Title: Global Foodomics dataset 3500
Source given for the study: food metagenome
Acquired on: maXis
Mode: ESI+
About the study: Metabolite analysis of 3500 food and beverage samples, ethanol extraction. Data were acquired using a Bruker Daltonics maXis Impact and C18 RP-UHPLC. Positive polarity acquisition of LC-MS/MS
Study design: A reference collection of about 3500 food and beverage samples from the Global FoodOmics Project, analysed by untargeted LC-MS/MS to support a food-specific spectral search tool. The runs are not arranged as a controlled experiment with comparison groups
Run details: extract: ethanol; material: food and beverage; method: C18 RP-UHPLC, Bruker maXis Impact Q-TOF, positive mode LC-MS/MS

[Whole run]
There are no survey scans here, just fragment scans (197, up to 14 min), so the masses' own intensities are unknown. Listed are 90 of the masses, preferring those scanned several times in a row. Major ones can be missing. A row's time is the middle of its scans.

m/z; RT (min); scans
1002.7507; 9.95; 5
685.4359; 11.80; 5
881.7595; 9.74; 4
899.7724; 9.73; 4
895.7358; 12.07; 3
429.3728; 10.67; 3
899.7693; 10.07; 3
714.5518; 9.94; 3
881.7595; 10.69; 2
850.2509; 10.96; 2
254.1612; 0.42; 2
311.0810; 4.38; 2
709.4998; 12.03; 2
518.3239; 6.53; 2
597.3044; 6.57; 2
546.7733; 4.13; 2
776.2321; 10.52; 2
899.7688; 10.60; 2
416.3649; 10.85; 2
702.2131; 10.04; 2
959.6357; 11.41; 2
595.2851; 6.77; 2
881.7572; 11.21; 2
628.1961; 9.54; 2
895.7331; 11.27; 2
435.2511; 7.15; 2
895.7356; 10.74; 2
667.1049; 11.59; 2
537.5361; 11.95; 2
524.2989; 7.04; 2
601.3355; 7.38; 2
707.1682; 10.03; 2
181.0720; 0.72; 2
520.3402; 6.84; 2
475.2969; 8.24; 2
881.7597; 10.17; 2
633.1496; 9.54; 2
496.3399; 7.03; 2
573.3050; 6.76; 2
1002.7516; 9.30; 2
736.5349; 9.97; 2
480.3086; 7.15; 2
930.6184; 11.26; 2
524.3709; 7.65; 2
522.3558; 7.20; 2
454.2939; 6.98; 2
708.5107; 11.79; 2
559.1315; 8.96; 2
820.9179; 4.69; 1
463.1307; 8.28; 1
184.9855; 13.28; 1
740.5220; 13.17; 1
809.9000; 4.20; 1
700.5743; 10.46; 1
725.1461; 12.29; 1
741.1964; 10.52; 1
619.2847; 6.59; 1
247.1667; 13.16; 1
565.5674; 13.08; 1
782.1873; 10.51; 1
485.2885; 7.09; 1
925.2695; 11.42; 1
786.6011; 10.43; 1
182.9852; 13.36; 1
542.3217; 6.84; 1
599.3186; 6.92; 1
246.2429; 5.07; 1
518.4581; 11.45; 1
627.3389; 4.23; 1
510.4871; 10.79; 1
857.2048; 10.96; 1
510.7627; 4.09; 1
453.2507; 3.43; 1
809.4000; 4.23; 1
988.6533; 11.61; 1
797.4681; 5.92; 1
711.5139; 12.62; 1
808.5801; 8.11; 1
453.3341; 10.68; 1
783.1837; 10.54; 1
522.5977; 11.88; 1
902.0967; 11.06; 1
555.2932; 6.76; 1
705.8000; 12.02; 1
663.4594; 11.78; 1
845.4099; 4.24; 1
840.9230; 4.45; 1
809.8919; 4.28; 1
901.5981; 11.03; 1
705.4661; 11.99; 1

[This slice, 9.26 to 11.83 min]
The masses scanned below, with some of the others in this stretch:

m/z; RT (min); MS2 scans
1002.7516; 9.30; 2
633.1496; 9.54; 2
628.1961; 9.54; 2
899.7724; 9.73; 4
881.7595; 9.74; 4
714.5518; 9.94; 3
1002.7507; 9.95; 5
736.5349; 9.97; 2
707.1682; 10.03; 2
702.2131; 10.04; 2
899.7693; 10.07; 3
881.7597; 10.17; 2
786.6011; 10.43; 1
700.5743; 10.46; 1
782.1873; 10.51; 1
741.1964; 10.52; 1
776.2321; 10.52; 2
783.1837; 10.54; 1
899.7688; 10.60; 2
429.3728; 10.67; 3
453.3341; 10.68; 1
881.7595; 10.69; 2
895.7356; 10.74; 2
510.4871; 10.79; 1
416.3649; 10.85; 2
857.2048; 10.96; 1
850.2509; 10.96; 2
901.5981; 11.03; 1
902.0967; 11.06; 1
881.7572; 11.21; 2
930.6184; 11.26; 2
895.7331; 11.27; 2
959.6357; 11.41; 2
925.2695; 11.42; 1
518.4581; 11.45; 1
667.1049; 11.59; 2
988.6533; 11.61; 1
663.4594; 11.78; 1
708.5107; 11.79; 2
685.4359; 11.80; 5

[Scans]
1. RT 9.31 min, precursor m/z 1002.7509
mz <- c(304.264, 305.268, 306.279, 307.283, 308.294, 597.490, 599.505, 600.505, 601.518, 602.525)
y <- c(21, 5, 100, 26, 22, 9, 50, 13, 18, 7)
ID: C59H105NO9P+; most likely C59H104NO9P as [M+H]+. No structure assigned. Estimated probability 0.91. Likely class: Glycerophospholipids.
Peak assignments:
- 304.264 = C20H34NO+
- 306.279 = C20H36NO+
- 308.294 = C20H38NO+
- 597.490 = C39H65O4+
- 599.505 = C39H67O4+
- 601.518 = C39H69O4+

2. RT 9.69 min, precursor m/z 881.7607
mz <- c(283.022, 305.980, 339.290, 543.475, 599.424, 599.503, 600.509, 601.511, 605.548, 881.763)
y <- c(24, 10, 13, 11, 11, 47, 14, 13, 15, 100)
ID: C57H101O6+; most likely C57H100O6 as [M+H]+. No structure assigned.

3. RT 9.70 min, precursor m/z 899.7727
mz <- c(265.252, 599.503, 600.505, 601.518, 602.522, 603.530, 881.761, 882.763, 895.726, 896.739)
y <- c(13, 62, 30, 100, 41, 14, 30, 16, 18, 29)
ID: C57H103O7+; most likely C57H102O7 as [M+H]+. No structure assigned. Estimated probability 0.94.
Peak assignments:
- 599.503 = C39H67O4+
- 601.518 = C39H69O4+
- 881.761 = C57H101O6+ loss of H2O

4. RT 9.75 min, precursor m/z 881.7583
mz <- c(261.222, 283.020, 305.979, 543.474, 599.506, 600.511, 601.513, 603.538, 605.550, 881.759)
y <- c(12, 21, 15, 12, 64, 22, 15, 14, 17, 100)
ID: Comes out with scan 3, and the two masses fit one molecule, C57H102O7, as [M+H]+ there and [M+H-H2O]+ here. So this ion is probably C57H101O6+.
Peak assignments:
- 261.222 = C18H29O+
- 599.506 = C39H67O4+
- 605.550 = C39H73O4+
- 881.759 = C57H101O6+ precursor

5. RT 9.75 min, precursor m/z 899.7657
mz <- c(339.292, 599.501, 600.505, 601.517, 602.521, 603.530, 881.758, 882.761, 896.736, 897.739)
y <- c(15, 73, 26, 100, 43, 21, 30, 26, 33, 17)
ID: The ion is C57H103O7+.

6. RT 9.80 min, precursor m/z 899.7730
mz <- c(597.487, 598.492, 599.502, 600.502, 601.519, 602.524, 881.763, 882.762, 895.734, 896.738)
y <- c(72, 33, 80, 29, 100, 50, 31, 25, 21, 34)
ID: C57H103O7+; most likely C57H102O7 as [M+H]+. No structure assigned.

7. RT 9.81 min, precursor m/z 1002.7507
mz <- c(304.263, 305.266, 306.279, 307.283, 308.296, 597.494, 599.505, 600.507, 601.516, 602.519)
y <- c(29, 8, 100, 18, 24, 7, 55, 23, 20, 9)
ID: C59H105NO9P+; most likely C59H104NO9P as [M+H]+. No structure assigned. Estimated probability 0.90. Likely class: Glycerophospholipids.
Peak assignments:
- 304.263 = C20H34NO+
- 306.279 = C20H36NO+
- 308.296 = C20H38NO+
- 599.505 = C39H67O4+

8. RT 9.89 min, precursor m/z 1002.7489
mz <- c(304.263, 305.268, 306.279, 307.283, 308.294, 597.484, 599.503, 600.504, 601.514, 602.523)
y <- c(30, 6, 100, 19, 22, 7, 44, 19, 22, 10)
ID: C59H105NO9P+; most likely C59H104NO9P as [M+H]+. No structure assigned. Estimated probability 0.90. Likely class: Glycerophospholipids.
Peak assignments:
- 306.279 = C20H36NO+
- 597.484 = C32H70O7P+
- 599.503 = C39H67O4+

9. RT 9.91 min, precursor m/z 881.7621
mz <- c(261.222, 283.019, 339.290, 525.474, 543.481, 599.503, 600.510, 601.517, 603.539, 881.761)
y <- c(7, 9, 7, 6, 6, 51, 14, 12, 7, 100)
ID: This mass peaks at the same time as that of scan 3, and the two masses fit one molecule, C57H102O7, as [M+H]+ there and [M+H-H2O]+ here. So this ion is probably C57H101O6+.
Peak assignments:
- 261.222 = C18H29O+
- 339.290 = C21H39O3+
- 599.503 = C39H67O4+
- 881.761 = C57H101O6+ precursor

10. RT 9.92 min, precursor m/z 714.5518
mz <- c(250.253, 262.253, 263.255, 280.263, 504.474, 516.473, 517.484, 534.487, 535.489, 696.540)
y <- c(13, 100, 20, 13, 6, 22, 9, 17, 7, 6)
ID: A weak lead: HexCer 34:2;O3, C40H75NO9, [M+H]+. Estimated probability 0.53.
Peak assignments:
- 250.253 = C17H32N+
- 262.253 = C18H32N+
- 517.484 = C31H65O5+ loss of C9H11NO4
- 534.487 = C34H64NO3+ loss of C6H12O6
- 696.540 = C40H74NO8+ loss of H2O

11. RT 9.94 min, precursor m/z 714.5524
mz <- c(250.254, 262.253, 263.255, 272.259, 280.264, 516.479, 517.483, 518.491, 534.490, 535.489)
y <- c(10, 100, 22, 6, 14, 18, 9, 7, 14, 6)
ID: A weak lead: HexCer 34:2;O3, C40H75NO9, [M+H]+. Estimated probability 0.53.
Peak assignments:
- 250.254 = C17H32N+
- 262.253 = C18H32N+
- 272.259 = C16H34NO2+
- 280.264 = C18H34NO+
- 516.479 = C34H62NO2+ loss of C6H14O7
- 517.483 = C31H65O5+ loss of C9H11NO4
- 534.490 = C34H64NO3+ loss of C6H12O6
- 535.489 = C38H63O+

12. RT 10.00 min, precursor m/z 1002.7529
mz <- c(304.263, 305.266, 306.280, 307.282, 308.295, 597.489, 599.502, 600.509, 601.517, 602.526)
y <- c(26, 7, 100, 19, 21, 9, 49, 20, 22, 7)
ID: C59H105NO9P+; most likely C59H104NO9P as [M+H]+. No structure assigned. Estimated probability 0.91. Likely class: Glycerophospholipids.
Peak assignments:
- 304.263 = C20H34NO+
- 306.280 = C20H36NO+
- 308.295 = C20H38NO+
- 597.489 = C39H65O4+
- 599.502 = C39H67O4+
- 602.526 = C35H73NO4P+

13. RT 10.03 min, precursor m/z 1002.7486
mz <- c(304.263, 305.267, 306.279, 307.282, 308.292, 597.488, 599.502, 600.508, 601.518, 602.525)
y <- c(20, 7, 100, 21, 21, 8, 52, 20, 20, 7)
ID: C59H105NO9P+; most likely C59H104NO9P as [M+H]+. No structure assigned. Estimated probability 0.91.
Peak assignments:
- 304.263 = C20H34NO+
- 306.279 = C20H36NO+
- 599.502 = C39H67O4+

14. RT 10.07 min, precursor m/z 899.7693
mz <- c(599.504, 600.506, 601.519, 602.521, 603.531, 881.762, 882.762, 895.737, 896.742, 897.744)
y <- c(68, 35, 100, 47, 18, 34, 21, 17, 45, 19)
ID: C57H103O7+; most likely C57H102O7 as [M+H]+. No structure assigned.

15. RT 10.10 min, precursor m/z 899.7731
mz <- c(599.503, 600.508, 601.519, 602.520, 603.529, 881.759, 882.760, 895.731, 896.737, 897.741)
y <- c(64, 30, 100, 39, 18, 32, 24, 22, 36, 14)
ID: C57H103O7+; most likely C57H102O7 as [M+H]+. No structure assigned. Estimated probability 0.95.
Peak assignments:
- 599.503 = C39H67O4+
- 601.519 = C39H69O4+
- 881.759 = C57H101O6+ loss of H2O

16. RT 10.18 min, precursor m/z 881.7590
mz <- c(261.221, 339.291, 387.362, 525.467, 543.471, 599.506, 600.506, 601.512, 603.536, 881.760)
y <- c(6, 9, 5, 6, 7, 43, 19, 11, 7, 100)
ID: C57H101O6+; most likely C57H100O6 as [M+H]+. No structure assigned. Estimated probability 0.87. Likely class: Glycerolipids.
Peak assignments:
- 261.221 = C18H29O+
- 339.291 = C21H39O3+
- 387.362 = C27H47O+
- 525.467 = C36H61O2+
- 599.506 = C39H67O4+
- 603.536 = C39H71O4+
- 881.760 = C57H101O6+ precursor

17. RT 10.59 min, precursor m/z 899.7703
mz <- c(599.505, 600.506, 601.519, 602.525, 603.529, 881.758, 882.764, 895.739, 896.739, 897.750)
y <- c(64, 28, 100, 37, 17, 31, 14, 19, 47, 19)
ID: C57H103O7+; most likely C57H102O7 as [M+H]+. No structure assigned.

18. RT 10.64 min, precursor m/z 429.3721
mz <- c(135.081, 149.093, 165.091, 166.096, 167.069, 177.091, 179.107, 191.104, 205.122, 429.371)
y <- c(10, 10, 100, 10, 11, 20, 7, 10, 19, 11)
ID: Ion formula probably C29H49O2+. Estimated probability 0.58.
Peak assignments:
- 135.081 = C9H11O+
- 165.091 = C10H13O2+
- 177.091 = C11H13O2+
- 179.107 = C11H15O2+
- 429.371 = C29H49O2+ precursor

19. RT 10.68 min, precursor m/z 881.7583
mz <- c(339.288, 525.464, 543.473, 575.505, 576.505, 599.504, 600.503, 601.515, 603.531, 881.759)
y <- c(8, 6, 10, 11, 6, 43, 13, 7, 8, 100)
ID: C57H101O6+; most likely C57H100O6 as [M+H]+. No structure assigned. Estimated probability 0.90.
Peak assignments:
- 575.505 = C37H67O4+
- 599.504 = C39H67O4+
- 881.759 = C57H101O6+ precursor

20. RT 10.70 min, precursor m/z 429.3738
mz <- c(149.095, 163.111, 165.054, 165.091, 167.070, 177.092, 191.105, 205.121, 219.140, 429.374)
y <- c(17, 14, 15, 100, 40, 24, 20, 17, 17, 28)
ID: Ion formula probably C29H49O2+. A better scan would help confirm this. Estimated probability 0.86.
Peak assignments:
- 149.095 = C10H13O+
- 163.111 = C11H15O+
- 165.091 = C10H13O2+
- 177.092 = C11H13O2+
- 429.374 = C29H49O2+ precursor

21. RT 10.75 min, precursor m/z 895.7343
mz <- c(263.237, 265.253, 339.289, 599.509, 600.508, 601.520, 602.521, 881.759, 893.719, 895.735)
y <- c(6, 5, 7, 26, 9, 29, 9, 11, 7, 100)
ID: No confident match or formula.

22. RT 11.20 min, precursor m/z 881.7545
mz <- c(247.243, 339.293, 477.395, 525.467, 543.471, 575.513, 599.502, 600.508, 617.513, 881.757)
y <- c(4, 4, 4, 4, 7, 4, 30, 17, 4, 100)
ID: Ion formula probably C55H102NaO6+. A better scan would help confirm this. Estimated probability 0.67.
Peak assignments:
- 247.243 = C18H31+
- 477.395 = C30H53O4+
- 525.467 = C36H61O2+
- 617.513 = C37H70NaO5+
- 881.757 = C55H102NaO6+ precursor

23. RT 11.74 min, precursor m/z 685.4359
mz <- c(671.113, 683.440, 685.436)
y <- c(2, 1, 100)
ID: Ion formula probably C42H63NaO4P+. Another ion of the same compound would help confirm this.

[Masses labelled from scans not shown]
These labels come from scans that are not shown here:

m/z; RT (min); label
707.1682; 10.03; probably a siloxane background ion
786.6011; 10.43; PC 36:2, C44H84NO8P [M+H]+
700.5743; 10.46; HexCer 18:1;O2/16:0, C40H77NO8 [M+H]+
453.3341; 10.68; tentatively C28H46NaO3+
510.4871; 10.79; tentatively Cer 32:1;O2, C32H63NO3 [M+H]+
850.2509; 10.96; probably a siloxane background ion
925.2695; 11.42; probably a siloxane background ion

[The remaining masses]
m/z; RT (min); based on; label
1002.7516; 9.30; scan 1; probably C59H104NO9P [M+H]+
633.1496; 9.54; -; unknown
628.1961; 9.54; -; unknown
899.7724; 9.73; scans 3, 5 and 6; probably C57H102O7 [M+H]+
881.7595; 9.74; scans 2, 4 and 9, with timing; probably [M+H-H2O]+ of the molecule that gives 899.7724 (C57H102O7)
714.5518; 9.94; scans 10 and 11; tentatively HexCer 34:2;O3, C40H75NO9 [M+H]+
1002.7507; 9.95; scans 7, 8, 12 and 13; probably C59H104NO9P [M+H]+
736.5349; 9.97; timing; probably [M+Na]+ of the molecule that gives 714.5518 (tentatively HexCer 34:2;O3)
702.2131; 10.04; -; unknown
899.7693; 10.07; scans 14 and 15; probably C57H102O7 [M+H]+
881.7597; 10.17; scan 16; probably C57H100O6 [M+H]+
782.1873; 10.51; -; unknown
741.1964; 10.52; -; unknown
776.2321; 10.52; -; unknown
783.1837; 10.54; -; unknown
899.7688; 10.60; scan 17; probably C57H102O7 [M+H]+
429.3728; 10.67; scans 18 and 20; tentatively C29H49O2+
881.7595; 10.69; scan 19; probably C57H100O6 [M+H]+
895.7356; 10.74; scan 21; unknown
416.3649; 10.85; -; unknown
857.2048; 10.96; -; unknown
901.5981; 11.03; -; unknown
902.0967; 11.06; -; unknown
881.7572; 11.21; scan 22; tentatively C55H102NaO6+
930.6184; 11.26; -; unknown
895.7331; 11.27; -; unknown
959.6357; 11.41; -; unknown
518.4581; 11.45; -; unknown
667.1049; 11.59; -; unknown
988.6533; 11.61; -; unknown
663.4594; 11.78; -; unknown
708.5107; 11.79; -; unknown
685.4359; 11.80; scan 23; tentatively C42H63NaO4P+

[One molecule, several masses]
- At 9.73 min, 2 masses probably come from one molecule, C57H102O7: 899.7724 [M+H]+ and 881.7595 [M+H-H2O]+.
- At 9.94 min, 2 masses probably come from one molecule, tentatively HexCer 34:2;O3 (C40H75NO9): 714.5518 [M+H]+ and 736.5349 [M+Na]+.